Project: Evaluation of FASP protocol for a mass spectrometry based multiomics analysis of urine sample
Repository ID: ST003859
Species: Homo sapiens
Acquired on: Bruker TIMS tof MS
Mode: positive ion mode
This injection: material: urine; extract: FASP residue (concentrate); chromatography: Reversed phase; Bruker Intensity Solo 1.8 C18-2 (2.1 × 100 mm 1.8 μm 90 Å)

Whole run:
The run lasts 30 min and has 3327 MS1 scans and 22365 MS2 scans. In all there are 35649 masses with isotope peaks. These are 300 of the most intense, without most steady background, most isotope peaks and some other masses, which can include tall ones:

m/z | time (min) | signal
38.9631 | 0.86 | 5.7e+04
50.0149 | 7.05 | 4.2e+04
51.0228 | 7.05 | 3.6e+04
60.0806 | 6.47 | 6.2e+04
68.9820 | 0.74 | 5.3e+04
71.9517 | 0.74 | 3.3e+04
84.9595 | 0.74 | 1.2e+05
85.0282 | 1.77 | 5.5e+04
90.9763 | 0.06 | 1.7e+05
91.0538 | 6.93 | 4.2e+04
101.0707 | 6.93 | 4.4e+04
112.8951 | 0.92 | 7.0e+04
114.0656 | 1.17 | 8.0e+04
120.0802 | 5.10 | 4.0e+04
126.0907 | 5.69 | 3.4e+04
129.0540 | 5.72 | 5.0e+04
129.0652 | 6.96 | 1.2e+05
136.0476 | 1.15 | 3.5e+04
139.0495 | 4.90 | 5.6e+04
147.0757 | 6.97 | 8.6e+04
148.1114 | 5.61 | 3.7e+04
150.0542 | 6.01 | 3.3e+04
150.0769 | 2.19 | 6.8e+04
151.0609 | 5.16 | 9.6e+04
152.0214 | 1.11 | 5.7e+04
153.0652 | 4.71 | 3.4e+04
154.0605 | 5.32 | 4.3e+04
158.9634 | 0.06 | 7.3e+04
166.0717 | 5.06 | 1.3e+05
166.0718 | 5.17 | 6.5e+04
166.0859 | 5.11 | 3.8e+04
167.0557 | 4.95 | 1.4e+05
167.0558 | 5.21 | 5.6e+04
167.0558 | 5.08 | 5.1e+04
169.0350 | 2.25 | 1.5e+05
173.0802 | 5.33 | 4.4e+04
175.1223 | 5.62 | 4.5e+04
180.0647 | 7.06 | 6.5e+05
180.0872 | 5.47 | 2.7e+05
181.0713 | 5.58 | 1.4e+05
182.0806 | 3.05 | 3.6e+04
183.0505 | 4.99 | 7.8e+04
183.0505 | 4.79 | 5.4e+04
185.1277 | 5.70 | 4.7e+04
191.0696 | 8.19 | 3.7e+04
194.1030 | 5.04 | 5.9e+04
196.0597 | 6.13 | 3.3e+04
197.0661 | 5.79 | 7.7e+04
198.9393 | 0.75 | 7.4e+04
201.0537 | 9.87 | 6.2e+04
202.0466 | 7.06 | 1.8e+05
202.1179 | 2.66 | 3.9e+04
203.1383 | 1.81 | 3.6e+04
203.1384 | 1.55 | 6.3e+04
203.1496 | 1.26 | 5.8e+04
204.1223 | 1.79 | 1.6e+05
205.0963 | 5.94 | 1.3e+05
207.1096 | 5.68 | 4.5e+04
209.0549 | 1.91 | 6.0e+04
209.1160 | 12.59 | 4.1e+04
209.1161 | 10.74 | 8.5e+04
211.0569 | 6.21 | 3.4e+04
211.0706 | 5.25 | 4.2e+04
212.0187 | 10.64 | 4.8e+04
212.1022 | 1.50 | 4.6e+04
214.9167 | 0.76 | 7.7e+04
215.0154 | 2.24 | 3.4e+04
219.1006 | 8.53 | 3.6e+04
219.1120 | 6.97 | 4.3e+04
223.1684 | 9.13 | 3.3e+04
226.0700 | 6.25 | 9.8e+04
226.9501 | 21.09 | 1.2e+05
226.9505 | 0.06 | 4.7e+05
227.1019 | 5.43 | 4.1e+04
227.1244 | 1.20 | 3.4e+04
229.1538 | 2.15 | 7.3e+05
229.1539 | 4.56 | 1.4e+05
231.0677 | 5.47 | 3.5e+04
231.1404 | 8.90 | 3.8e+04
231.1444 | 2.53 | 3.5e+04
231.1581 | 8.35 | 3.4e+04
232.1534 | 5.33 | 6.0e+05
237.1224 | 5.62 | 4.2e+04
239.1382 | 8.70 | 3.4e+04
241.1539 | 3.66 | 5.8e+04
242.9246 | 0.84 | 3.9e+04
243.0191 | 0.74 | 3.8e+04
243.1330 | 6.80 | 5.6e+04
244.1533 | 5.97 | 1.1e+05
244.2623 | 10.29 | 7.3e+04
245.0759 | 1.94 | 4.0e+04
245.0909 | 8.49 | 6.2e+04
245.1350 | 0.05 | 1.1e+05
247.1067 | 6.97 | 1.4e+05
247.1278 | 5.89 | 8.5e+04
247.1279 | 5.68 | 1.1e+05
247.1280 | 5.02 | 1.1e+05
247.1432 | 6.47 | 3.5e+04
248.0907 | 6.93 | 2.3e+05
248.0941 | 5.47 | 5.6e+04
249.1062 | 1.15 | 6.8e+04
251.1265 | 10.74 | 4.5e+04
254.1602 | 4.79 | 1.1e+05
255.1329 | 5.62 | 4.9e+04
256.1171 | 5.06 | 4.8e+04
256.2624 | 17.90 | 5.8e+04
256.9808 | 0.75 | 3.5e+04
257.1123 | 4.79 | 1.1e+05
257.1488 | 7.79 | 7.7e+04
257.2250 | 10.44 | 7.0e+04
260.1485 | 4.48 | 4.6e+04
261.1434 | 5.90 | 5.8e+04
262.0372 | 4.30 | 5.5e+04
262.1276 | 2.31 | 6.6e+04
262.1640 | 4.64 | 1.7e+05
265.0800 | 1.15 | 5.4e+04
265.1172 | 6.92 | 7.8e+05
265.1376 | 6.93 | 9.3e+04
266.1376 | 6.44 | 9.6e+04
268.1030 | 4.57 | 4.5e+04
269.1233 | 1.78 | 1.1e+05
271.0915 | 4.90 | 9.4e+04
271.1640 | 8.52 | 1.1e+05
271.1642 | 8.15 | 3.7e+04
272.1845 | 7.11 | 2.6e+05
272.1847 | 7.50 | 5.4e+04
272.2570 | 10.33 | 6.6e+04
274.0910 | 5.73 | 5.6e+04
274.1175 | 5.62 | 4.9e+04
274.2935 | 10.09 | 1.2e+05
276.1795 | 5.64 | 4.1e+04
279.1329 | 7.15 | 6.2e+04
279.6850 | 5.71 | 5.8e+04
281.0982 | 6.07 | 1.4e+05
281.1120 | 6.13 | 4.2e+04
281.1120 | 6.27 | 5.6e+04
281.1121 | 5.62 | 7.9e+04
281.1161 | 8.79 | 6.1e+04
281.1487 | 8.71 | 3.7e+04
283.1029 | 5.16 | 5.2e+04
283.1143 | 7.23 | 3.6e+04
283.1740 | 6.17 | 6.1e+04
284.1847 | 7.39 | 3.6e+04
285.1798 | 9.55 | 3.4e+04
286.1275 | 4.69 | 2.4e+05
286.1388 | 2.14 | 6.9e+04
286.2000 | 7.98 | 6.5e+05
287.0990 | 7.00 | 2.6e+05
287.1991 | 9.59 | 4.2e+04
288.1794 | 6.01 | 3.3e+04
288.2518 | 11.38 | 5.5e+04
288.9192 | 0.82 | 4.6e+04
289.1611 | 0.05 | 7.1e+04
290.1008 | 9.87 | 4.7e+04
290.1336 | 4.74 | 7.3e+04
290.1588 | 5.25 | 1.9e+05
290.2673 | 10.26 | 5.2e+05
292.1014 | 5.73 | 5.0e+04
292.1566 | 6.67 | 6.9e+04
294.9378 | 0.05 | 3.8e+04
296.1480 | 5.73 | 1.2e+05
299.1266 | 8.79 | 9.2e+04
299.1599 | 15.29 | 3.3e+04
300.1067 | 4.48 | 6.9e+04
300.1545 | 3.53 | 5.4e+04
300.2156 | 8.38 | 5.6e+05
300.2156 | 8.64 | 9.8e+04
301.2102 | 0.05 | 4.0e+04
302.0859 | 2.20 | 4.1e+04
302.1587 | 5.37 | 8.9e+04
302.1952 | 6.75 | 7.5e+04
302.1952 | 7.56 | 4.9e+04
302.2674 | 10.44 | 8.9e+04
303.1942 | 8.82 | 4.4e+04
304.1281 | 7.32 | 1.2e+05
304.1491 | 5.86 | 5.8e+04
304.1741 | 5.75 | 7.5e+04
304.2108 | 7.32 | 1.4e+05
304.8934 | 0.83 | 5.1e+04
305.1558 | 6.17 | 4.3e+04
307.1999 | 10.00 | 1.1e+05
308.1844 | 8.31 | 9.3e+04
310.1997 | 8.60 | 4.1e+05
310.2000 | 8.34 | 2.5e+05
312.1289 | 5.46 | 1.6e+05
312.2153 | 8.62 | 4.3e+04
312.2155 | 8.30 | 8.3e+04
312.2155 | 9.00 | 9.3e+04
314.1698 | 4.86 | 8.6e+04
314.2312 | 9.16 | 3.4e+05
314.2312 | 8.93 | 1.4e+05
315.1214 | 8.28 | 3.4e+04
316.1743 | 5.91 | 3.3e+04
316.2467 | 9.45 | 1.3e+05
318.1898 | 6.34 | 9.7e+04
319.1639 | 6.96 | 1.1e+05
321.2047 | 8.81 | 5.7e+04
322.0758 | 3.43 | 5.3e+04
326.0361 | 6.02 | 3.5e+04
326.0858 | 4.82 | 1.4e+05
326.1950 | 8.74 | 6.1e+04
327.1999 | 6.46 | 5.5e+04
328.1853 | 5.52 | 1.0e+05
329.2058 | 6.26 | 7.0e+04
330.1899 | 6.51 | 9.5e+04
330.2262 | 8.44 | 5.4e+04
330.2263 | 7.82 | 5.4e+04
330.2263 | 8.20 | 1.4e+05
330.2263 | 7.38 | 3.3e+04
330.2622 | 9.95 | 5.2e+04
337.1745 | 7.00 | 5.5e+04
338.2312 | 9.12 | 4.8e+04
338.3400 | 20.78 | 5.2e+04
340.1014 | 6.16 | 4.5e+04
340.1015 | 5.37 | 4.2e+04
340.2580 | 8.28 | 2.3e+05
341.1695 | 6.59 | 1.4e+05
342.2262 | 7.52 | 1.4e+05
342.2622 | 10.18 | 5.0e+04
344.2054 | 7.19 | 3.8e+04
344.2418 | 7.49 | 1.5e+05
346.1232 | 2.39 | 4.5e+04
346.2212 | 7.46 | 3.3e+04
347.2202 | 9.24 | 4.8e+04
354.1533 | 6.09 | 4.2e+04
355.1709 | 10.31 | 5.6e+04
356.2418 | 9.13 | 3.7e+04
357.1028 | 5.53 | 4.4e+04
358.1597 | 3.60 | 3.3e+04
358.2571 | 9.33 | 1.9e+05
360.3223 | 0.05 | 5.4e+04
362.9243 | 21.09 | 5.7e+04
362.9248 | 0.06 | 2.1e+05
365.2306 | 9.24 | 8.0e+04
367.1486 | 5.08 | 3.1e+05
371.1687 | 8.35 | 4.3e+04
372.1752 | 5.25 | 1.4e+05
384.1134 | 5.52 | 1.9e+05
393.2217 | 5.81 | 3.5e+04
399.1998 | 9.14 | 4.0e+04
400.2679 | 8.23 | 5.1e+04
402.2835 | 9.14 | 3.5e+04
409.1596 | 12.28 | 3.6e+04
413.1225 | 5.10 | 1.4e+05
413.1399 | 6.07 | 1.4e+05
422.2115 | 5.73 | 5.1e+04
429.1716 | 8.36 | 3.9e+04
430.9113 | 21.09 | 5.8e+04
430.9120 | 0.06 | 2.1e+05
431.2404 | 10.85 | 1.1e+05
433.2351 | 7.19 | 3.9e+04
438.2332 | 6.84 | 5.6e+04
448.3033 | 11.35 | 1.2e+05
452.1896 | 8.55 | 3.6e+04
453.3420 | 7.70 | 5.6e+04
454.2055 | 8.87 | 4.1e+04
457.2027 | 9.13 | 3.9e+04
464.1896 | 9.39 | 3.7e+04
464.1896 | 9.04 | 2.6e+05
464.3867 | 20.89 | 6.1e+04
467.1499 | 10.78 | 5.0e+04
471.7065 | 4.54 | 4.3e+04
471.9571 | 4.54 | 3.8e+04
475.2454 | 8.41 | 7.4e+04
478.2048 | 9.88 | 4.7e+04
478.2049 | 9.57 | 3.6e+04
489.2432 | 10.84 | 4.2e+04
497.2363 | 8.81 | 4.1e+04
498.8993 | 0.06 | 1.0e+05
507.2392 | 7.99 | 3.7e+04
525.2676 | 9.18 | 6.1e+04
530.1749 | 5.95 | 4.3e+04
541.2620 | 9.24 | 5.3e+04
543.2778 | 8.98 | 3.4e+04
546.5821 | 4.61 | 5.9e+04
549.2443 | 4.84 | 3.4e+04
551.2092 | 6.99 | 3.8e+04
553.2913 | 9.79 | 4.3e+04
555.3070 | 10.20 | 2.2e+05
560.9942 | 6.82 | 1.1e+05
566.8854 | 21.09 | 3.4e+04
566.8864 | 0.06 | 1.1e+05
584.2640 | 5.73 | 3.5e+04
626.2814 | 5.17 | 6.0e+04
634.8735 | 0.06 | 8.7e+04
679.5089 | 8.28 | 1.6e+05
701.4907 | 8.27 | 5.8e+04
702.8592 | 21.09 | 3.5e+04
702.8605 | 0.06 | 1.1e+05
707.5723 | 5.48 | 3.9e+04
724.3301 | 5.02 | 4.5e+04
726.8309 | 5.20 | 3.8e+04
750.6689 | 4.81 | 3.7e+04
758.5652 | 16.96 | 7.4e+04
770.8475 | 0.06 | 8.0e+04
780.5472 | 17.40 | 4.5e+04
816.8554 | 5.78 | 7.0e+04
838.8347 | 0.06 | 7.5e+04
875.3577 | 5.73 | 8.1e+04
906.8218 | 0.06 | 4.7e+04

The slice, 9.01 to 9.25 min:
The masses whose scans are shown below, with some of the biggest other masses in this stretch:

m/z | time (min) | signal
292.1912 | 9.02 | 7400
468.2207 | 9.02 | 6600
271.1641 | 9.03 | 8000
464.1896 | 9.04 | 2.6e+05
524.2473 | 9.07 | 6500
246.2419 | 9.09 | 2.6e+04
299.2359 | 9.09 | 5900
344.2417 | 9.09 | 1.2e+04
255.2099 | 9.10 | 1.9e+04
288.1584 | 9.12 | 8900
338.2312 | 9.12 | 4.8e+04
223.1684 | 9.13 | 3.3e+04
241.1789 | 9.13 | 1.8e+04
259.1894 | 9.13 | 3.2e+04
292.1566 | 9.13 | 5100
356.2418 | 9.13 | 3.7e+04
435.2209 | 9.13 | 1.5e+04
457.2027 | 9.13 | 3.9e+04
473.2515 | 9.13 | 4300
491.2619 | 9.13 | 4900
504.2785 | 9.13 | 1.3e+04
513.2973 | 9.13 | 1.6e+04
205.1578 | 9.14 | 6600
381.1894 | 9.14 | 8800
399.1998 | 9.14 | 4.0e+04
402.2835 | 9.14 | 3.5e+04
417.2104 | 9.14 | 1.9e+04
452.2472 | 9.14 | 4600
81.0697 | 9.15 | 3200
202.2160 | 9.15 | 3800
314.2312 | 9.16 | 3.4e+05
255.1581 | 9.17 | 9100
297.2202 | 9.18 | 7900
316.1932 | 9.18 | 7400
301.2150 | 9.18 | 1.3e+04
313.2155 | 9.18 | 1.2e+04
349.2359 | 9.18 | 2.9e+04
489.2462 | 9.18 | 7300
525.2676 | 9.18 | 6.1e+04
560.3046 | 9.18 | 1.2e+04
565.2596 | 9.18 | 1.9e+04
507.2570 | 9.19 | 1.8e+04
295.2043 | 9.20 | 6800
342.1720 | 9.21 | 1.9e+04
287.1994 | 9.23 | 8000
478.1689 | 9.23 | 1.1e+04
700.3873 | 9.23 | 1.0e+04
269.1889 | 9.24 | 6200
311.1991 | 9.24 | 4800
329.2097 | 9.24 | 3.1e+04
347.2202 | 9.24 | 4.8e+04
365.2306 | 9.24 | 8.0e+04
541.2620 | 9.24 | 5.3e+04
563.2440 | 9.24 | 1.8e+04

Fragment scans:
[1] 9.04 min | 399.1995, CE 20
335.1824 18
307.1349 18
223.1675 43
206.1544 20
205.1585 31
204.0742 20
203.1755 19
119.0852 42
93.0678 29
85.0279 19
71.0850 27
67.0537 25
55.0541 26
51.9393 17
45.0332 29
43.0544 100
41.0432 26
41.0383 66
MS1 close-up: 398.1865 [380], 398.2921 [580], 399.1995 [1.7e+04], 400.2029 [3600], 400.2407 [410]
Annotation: Tentative composition C20H31O8+.
Peaks: 41.0383 C3H5+; 43.0544 C3H7+; 45.0332 C2H5O+; 55.0541 C4H7+; 67.0537 C5H7+; 71.0850 C5H11+; 85.0279 C4H5O2+; 119.0852 C9H11+; 205.1585 C14H21O+ (C6H10O7 lost); 223.1675 C14H23O2+ (C6H8O6 lost)

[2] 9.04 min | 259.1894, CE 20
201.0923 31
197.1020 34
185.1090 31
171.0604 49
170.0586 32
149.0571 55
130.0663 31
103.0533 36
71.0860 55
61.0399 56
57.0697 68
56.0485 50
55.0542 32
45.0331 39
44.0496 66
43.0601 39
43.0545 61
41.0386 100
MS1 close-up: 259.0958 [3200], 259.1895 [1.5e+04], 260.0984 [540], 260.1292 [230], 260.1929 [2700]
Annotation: Tentative composition C14H27O4+. Much of the strong signal is not assigned to this ion.

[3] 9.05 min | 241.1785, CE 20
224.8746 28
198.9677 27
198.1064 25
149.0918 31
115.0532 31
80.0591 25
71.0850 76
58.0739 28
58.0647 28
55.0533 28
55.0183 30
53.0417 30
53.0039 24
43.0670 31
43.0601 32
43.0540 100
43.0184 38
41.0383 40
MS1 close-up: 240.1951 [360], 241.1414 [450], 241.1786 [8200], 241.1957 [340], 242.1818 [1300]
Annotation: Ion formula C14H25O3+; adduct and structure open. Much of the strong signal is not assigned to this ion.

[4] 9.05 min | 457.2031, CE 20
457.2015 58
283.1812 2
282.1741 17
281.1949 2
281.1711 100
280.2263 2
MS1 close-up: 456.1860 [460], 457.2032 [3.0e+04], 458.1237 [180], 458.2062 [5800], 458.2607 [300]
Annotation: Reads as metal adduct ion.

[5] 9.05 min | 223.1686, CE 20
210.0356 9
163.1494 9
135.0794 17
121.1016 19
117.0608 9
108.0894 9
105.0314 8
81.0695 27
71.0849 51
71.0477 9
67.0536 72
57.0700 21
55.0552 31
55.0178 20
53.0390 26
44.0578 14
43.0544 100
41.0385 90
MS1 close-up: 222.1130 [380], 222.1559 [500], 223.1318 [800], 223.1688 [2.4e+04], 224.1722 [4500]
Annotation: Elutes with scan 1, whose fragments include this mass, so it may be a piece broken off in the ion source. Without that clue: Ion formula C14H23O2+; adduct and structure open.
Peaks: 41.0385 C3H5+ (C11H18O2 lost); 43.0544 C3H7+ (C11H16O2 lost); 53.0390 C4H5+ (C10H18O2 lost); 55.0178 C3H3O+ (C11H20O lost); 57.0700 C4H9+ (C10H14O2 lost); 67.0536 C5H7+ (C9H16O2 lost); 71.0849 C5H11+ (C9H12O2 lost); 81.0695 C6H9+ (C8H14O2 lost); 121.1016 C9H13+ (C5H10O2 lost); 135.0794 C9H11O+ (C5H12O lost)

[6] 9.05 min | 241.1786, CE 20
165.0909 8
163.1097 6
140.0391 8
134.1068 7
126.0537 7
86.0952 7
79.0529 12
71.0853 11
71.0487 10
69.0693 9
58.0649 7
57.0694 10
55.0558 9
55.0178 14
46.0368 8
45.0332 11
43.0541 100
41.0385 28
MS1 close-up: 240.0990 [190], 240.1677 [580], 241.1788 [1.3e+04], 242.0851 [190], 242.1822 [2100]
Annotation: Tentative composition C14H25O3+.
Peaks: 41.0385 C3H5+; 43.0541 C3H7+ (C11H18O3 lost); 45.0332 C2H5O+ (C12H20O2 lost); 55.0178 C3H3O+ (C11H22O2 lost); 57.0694 C4H9+ (C10H16O3 lost); 69.0693 C5H9+ (C9H16O3 lost); 71.0487 C4H7O+ (C10H18O2 lost); 71.0853 C5H11+ (C9H14O3 lost); 79.0529 C6H7+ (C8H18O3 lost)

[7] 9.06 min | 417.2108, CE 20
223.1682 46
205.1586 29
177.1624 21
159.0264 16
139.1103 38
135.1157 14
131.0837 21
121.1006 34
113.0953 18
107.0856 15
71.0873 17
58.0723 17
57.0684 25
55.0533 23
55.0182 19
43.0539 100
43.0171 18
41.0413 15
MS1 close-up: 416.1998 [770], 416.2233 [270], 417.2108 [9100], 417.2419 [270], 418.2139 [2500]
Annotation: Tentative composition C20H33O9+. This scan alone may not settle the call.
Peaks: 43.0171 C2H3O+; 43.0539 C3H7+; 55.0182 C3H3O+; 55.0533 C4H7+; 107.0856 C8H11+; 113.0953 C7H13O+; 121.1006 C9H13+; 135.1157 C10H15+; 139.1103 C9H15O+; 177.1624 C13H21+; 205.1586 C14H21O+; 223.1682 C14H23O2+ (C6H10O7 lost)

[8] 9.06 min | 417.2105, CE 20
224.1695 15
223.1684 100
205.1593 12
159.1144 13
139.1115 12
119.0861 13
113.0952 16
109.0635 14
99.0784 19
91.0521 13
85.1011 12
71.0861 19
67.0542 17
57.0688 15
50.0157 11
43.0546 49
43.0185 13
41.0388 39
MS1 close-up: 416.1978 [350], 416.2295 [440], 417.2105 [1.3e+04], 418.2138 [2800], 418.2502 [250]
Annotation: Tentative composition C20H33O9+.
Peaks: 41.0388 C3H5+; 43.0185 C2H3O+; 43.0546 C3H7+; 50.0157 C4H2+•; 57.0688 C4H9+; 67.0542 C5H7+; 71.0861 C5H11+; 85.1011 C6H13+; 109.0635 C7H9O+; 113.0952 C7H13O+; 139.1115 C9H15O+; 223.1684 C14H23O2+ (C6H10O7 lost)

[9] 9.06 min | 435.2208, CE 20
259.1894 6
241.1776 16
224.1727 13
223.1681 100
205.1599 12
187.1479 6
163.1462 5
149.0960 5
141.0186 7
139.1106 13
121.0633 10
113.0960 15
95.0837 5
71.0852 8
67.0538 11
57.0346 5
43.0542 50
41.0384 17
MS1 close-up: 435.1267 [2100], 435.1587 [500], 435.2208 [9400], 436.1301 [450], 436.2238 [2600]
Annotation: Tentative composition C20H35O10+.
Peaks: 41.0384 C3H5+; 43.0542 C3H7+; 67.0538 C5H7+; 71.0852 C5H11+; 113.0960 C7H13O+; 139.1106 C9H15O+; 141.0186 C6H5O4+; 149.0960 C10H13O+; 187.1479 C14H19+; 223.1681 C14H23O2+; 259.1894 C14H27O4+ (C6H8O6 lost)

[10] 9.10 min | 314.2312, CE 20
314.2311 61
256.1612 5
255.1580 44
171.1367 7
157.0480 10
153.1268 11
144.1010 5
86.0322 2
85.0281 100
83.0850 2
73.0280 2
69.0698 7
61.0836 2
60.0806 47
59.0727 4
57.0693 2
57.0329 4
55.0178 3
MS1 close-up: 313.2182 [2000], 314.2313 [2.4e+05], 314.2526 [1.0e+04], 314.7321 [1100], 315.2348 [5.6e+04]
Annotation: [M+H]+ of CAR 10:1, C17H31NO4 (rule-based lipid annotation).
Peaks: 57.0329 C3H5O+; 60.0806 C3H10N+; 69.0698 C5H9+; 85.0281 C4H5O2+; 144.1010 C7H14NO2+ (C10H18O2 lost); 153.1268 C10H17O+ (C7H15NO3 lost); 157.0480 C7H9O4+ (C10H23N lost); 171.1367 C10H19O2+ (C7H13NO2 lost); 255.1580 C14H23O4+ (C3H9N lost); 314.2311 C17H32NO4+ precursor

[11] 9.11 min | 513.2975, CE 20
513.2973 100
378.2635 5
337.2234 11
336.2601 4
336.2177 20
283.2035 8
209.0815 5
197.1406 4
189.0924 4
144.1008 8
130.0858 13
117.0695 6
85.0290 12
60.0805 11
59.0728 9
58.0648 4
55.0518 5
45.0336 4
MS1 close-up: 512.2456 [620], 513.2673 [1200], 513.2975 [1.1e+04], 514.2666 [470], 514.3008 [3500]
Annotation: By mass alone: 130.0858 C6H12NO2+, 117.0695 C9H9+, 60.0805 C3H10N+, 58.0648 C3H8N+, 45.0336 C2H5O+.

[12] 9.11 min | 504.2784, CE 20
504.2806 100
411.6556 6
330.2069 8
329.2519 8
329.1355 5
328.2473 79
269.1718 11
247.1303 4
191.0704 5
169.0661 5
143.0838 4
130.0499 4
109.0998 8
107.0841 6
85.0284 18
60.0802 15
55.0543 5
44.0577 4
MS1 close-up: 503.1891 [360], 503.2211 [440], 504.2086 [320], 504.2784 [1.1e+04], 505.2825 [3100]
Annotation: Losses from the precursor: C6H8O6 to 328.2473. By mass alone: 130.0499 C5H8NO3+, 85.0284 C4H5O2+, 60.0802 C3H10N+, 55.0543 C4H7+. Possible markers: 85.0284 (the acylcarnitine marker).

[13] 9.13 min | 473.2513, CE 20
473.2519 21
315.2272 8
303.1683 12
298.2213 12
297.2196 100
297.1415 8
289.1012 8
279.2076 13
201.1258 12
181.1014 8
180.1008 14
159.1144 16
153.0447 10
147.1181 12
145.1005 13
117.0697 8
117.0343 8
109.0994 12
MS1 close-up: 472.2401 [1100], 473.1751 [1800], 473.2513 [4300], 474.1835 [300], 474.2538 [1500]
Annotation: Tentative composition C27H37O7+.
Peaks: 117.0697 C9H9+; 145.1005 C11H13+; 181.1014 C14H13+; 201.1258 C14H17O+; 297.2196 C21H29O+ (C6H8O6 lost); 473.2519 C27H37O7+ precursor

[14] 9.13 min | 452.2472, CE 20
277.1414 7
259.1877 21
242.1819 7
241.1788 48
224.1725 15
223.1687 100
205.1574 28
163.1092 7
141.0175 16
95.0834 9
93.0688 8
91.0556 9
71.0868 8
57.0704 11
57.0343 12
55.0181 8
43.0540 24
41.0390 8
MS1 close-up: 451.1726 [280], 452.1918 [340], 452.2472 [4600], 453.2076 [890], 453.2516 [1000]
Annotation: Appears at about the same time as scan 9, and the two masses fit one molecule, C20H34O10, as [M+H]+ there and [M+NH4]+ here. The ion is then C20H38NO10+.
Peaks: 41.0390 C3H5+; 43.0540 C3H7+; 55.0181 C3H3O+; 57.0704 C4H9+; 93.0688 C7H9+; 141.0175 C6H5O4+; 205.1574 C14H21O+; 223.1687 C14H23O2+; 241.1788 C14H25O3+

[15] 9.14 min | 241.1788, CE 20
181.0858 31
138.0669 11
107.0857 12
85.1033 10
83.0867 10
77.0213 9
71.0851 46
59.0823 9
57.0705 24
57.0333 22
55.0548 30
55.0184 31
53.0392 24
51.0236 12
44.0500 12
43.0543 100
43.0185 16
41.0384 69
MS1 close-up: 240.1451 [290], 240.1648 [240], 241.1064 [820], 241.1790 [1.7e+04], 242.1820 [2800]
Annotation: Ion C14H25O3+, likely [M+H]+ of C14H24O3; structure open.
Ranked candidates for C14H26O4 [M+H-H2O]+: Tetradecanedioic acid, O=C(O)CCCCCCCCCCCCC(=O)O: 12%; none of these: 88%
Peaks: 41.0384 C3H5+; 43.0185 C2H3O+ (C12H22O2 lost); 43.0543 C3H7+ (C11H18O3 lost); 51.0236 C4H3+ (C10H22O3 lost); 53.0392 C4H5+ (C10H20O3 lost); 55.0184 C3H3O+ (C11H22O2 lost); 55.0548 C4H7+ (C10H18O3 lost); 57.0333 C3H5O+ (C11H20O2 lost); 57.0705 C4H9+ (C10H16O3 lost); 71.0851 C5H11+ (C9H14O3 lost); 107.0857 C8H11+ (C6H14O3 lost); 138.0669 C8H10O2+•

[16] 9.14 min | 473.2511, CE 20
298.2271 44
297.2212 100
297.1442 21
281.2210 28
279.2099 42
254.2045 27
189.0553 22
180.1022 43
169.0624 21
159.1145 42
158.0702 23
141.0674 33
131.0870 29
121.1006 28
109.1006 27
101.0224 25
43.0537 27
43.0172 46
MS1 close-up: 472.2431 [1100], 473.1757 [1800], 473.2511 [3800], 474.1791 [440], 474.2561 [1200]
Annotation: Tentative composition C27H37O7+.

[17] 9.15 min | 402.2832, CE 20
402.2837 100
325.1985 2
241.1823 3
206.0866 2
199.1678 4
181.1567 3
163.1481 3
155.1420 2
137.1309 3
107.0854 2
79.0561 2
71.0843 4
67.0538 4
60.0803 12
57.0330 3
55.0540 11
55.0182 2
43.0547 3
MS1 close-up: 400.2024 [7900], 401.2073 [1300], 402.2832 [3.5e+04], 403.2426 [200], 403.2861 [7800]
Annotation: Tentative composition C21H40NO6+.
Peaks: 43.0547 C3H7+; 55.0182 C3H3O+; 55.0540 C4H7+; 57.0330 C3H5O+; 60.0803 C3H10N+; 67.0538 C5H7+; 71.0843 C5H11+; 107.0854 C8H11+; 155.1420 C10H19O+; 163.1481 C12H19+; 199.1678 C12H23O2+; 325.1985 C18H29O5+; 402.2837 C21H40NO6+ precursor

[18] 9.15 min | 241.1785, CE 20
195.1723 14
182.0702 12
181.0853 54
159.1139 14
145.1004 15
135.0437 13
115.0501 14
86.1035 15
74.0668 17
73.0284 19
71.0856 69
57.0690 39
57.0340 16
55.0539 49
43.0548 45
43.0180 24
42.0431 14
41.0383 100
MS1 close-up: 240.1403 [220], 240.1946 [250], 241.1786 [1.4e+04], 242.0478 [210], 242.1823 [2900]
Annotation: Tentative composition C14H25O3+.
Peaks: 41.0383 C3H5+; 43.0180 C2H3O+ (C12H22O2 lost); 43.0548 C3H7+ (C11H18O3 lost); 55.0539 C4H7+ (C10H18O3 lost); 57.0340 C3H5O+ (C11H20O2 lost); 57.0690 C4H9+ (C10H16O3 lost); 71.0856 C5H11+ (C9H14O3 lost); 73.0284 C3H5O2+ (C11H20O lost); 145.1004 C11H13+

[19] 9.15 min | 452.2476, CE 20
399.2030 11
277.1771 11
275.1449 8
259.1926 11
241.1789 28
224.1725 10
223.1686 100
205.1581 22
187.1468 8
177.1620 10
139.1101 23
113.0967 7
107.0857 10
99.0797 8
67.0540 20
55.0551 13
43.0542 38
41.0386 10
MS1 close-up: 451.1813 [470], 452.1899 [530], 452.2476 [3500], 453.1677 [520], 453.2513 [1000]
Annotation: Appears at about the same time as scan 9, and the two masses fit one molecule, C20H34O10, as [M+H]+ there and [M+NH4]+ here. From this scan alone: By mass alone: 107.0857 C8H11+, 99.0797 C6H11O+, 67.0540 C5H7+, 43.0542 C3H7+, 41.0386 C3H5+.

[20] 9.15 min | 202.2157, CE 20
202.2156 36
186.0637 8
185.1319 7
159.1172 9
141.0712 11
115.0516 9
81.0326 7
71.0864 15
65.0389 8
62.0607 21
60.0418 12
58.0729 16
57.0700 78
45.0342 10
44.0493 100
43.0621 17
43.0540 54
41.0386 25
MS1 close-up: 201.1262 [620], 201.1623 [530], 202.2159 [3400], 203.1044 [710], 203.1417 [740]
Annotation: Ion C12H28NO+, likely [M+H]+ of C12H27NO; structure open.
Peaks: 41.0386 C3H5+; 43.0540 C3H7+ (C9H21NO lost); 44.0493 C2H6N+ (C10H22O lost); 45.0342 C2H5O+ (C10H23N lost); 57.0700 C4H9+ (C8H19NO lost); 62.0607 C2H8NO+ (C10H20 lost); 202.2156 C12H28NO+ precursor

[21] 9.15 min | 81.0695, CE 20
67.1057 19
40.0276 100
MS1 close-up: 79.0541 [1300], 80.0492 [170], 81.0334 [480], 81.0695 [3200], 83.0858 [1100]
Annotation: Ion formula C6H9+; adduct and structure open. May be an in-source fragment. Much of the strong signal is not assigned to this ion.

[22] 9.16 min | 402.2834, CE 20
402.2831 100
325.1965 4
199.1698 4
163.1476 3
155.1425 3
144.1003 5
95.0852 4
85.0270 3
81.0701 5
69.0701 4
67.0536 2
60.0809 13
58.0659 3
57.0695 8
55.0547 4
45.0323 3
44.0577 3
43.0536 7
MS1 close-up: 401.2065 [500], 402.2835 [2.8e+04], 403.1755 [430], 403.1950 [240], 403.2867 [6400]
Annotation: Tentative composition C21H40NO6+.
Peaks: 43.0536 C3H7+; 55.0547 C4H7+; 57.0695 C4H9+; 60.0809 C3H10N+; 67.0536 C5H7+; 69.0701 C5H9+; 81.0701 C6H9+; 95.0852 C7H11+; 155.1425 C10H19O+; 163.1476 C12H19+; 402.2831 C21H40NO6+ precursor

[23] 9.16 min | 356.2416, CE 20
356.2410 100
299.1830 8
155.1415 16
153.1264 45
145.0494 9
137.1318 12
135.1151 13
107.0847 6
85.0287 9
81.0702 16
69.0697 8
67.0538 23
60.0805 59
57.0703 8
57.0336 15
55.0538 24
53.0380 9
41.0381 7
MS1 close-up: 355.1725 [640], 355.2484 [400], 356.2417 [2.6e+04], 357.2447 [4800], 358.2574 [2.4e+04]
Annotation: Ion C19H34NO5+, likely [M+H]+ of C19H33NO5; structure open.
Peaks: 41.0381 C3H5+; 53.0380 C4H5+; 55.0538 C4H7+; 57.0336 C3H5O+; 57.0703 C4H9+; 60.0805 C3H10N+; 67.0538 C5H7+; 69.0697 C5H9+; 81.0702 C6H9+; 85.0287 C4H5O2+; 107.0847 C8H11+; 137.1318 C10H17+; 145.0494 C6H9O4+; 153.1264 C10H17O+; 155.1415 C10H19O+; 299.1830 C16H27O5+ (C3H7N lost); 356.2410 C19H34NO5+ precursor

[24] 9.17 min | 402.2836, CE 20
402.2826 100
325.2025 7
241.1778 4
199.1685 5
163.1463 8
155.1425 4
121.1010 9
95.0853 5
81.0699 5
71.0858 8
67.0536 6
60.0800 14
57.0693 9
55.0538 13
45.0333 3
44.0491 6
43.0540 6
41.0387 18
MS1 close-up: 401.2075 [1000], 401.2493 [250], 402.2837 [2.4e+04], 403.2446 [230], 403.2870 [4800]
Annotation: Tentative composition C21H40NO6+.
Peaks: 41.0387 C3H5+; 43.0540 C3H7+; 44.0491 C2H6N+; 45.0333 C2H5O+; 55.0538 C4H7+; 57.0693 C4H9+; 60.0800 C3H10N+; 67.0536 C5H7+; 71.0858 C5H11+; 81.0699 C6H9+; 95.0853 C7H11+; 121.1010 C9H13+; 155.1425 C10H19O+; 199.1685 C12H23O2+; 402.2826 C21H40NO6+ precursor

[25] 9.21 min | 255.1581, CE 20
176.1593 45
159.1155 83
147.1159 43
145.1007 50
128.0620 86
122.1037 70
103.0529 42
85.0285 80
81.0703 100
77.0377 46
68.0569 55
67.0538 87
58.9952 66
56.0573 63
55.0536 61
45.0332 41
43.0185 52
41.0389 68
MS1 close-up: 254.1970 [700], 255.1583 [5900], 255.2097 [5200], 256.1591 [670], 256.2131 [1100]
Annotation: Comes out with scan 10, whose fragments include this mass, so it may be a piece broken off in the ion source. Going by this scan only: Tentative composition C14H23O4+. The spectrum may be mixed.
Peaks: 41.0389 C3H5+; 43.0185 C2H3O+; 45.0332 C2H5O+; 55.0536 C4H7+; 67.0538 C5H7+ (C9H16O4 lost); 77.0377 C6H5+ (C8H18O4 lost); 81.0703 C6H9+ (C8H14O4 lost); 85.0285 C4H5O2+ (C10H18O2 lost); 103.0529 C8H7+; 128.0620 C10H8+•; 145.1007 C11H13+; 147.1159 C11H15+ (C3H8O4 lost); 159.1155 C12H15+

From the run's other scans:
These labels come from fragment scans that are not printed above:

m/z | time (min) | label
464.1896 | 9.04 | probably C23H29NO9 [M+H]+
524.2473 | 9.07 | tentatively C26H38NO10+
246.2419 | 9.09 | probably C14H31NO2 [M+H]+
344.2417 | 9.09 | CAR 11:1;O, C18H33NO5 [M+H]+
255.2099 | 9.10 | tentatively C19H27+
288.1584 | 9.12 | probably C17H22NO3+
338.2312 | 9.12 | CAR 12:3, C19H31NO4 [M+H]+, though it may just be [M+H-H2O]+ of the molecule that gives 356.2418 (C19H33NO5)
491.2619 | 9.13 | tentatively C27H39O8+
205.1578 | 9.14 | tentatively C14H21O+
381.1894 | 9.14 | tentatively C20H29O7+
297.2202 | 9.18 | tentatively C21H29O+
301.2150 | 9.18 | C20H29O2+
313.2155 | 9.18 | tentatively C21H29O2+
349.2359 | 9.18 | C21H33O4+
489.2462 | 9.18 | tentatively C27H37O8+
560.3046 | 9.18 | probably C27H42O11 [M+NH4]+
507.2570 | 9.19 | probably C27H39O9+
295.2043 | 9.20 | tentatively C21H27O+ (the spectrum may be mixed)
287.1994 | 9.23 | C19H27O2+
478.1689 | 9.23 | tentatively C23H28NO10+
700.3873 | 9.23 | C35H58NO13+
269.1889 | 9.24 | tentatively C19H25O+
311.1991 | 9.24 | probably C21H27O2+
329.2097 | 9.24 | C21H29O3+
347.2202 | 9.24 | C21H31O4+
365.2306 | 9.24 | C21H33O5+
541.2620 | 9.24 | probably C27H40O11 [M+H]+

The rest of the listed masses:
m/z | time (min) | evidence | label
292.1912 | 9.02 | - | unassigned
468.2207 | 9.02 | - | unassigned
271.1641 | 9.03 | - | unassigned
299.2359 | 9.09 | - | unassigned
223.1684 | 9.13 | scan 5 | C14H23O2+
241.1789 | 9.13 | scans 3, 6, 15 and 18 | probably C14H24O3 [M+H]+
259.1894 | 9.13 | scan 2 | tentatively C14H27O4+ (the spectrum may be mixed)
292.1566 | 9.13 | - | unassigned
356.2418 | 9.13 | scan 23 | probably C19H33NO5 [M+H]+
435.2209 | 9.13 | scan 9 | tentatively C20H35O10+, which with 457.2027, 452.2472 and 417.2104 fits [M+H]+ of C20H34O10
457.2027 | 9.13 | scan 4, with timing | probably [M+Na]+ of the molecule that gives 435.2209 (tentatively C20H34O10)
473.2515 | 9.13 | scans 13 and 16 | tentatively C27H37O7+
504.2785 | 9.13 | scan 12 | unassigned
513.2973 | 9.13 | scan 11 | unassigned
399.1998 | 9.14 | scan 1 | tentatively C20H31O8+
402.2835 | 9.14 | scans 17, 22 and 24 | tentatively C21H40NO6+
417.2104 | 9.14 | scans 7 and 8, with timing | probably [M+H-H2O]+ of the molecule that gives 435.2209 (tentatively C20H34O10)
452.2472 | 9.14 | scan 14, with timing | probably [M+NH4]+ of the molecule that gives 435.2209 (tentatively C20H34O10)
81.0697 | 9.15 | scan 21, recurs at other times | probably C6H9+ (the spectrum may be mixed) (perhaps background, or a peak's tail)
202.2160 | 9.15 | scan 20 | probably C12H27NO [M+H]+
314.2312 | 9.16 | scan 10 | CAR 10:1, C17H31NO4 [M+H]+
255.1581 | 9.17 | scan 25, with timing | C14H23O4+, probably an in-source fragment of the molecule that gives 314.2312 (CAR 10:1)
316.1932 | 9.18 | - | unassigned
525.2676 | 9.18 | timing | probably [M+H-H2O]+ of the molecule that gives 560.3046 (C27H42O11)
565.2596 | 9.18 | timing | probably [M+Na]+ of the molecule that gives 560.3046 (C27H42O11)
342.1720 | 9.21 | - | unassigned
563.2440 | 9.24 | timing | probably [M+Na]+ of the molecule that gives 541.2620 (C27H40O11)

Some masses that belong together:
- At 9.13 min, 4 masses probably come from one molecule, C20H34O10: 435.2209 [M+H]+, 457.2027 [M+Na]+, 452.2472 [M+NH4]+ and 417.2104 [M+H-H2O]+.
- At 9.16 min, 2 masses probably come from one molecule, CAR 10:1 (C17H31NO4): 314.2312 [M+H]+ and 255.1581 fragment.
- At 9.18 min, 3 masses probably come from one molecule, C27H42O11: 560.3046 [M+NH4]+, 565.2596 [M+Na]+ and 525.2676 [M+H-H2O]+.
- At 9.24 min, 2 masses probably come from one molecule, C27H40O11: 541.2620 [M+H]+ and 563.2440 [M+Na]+.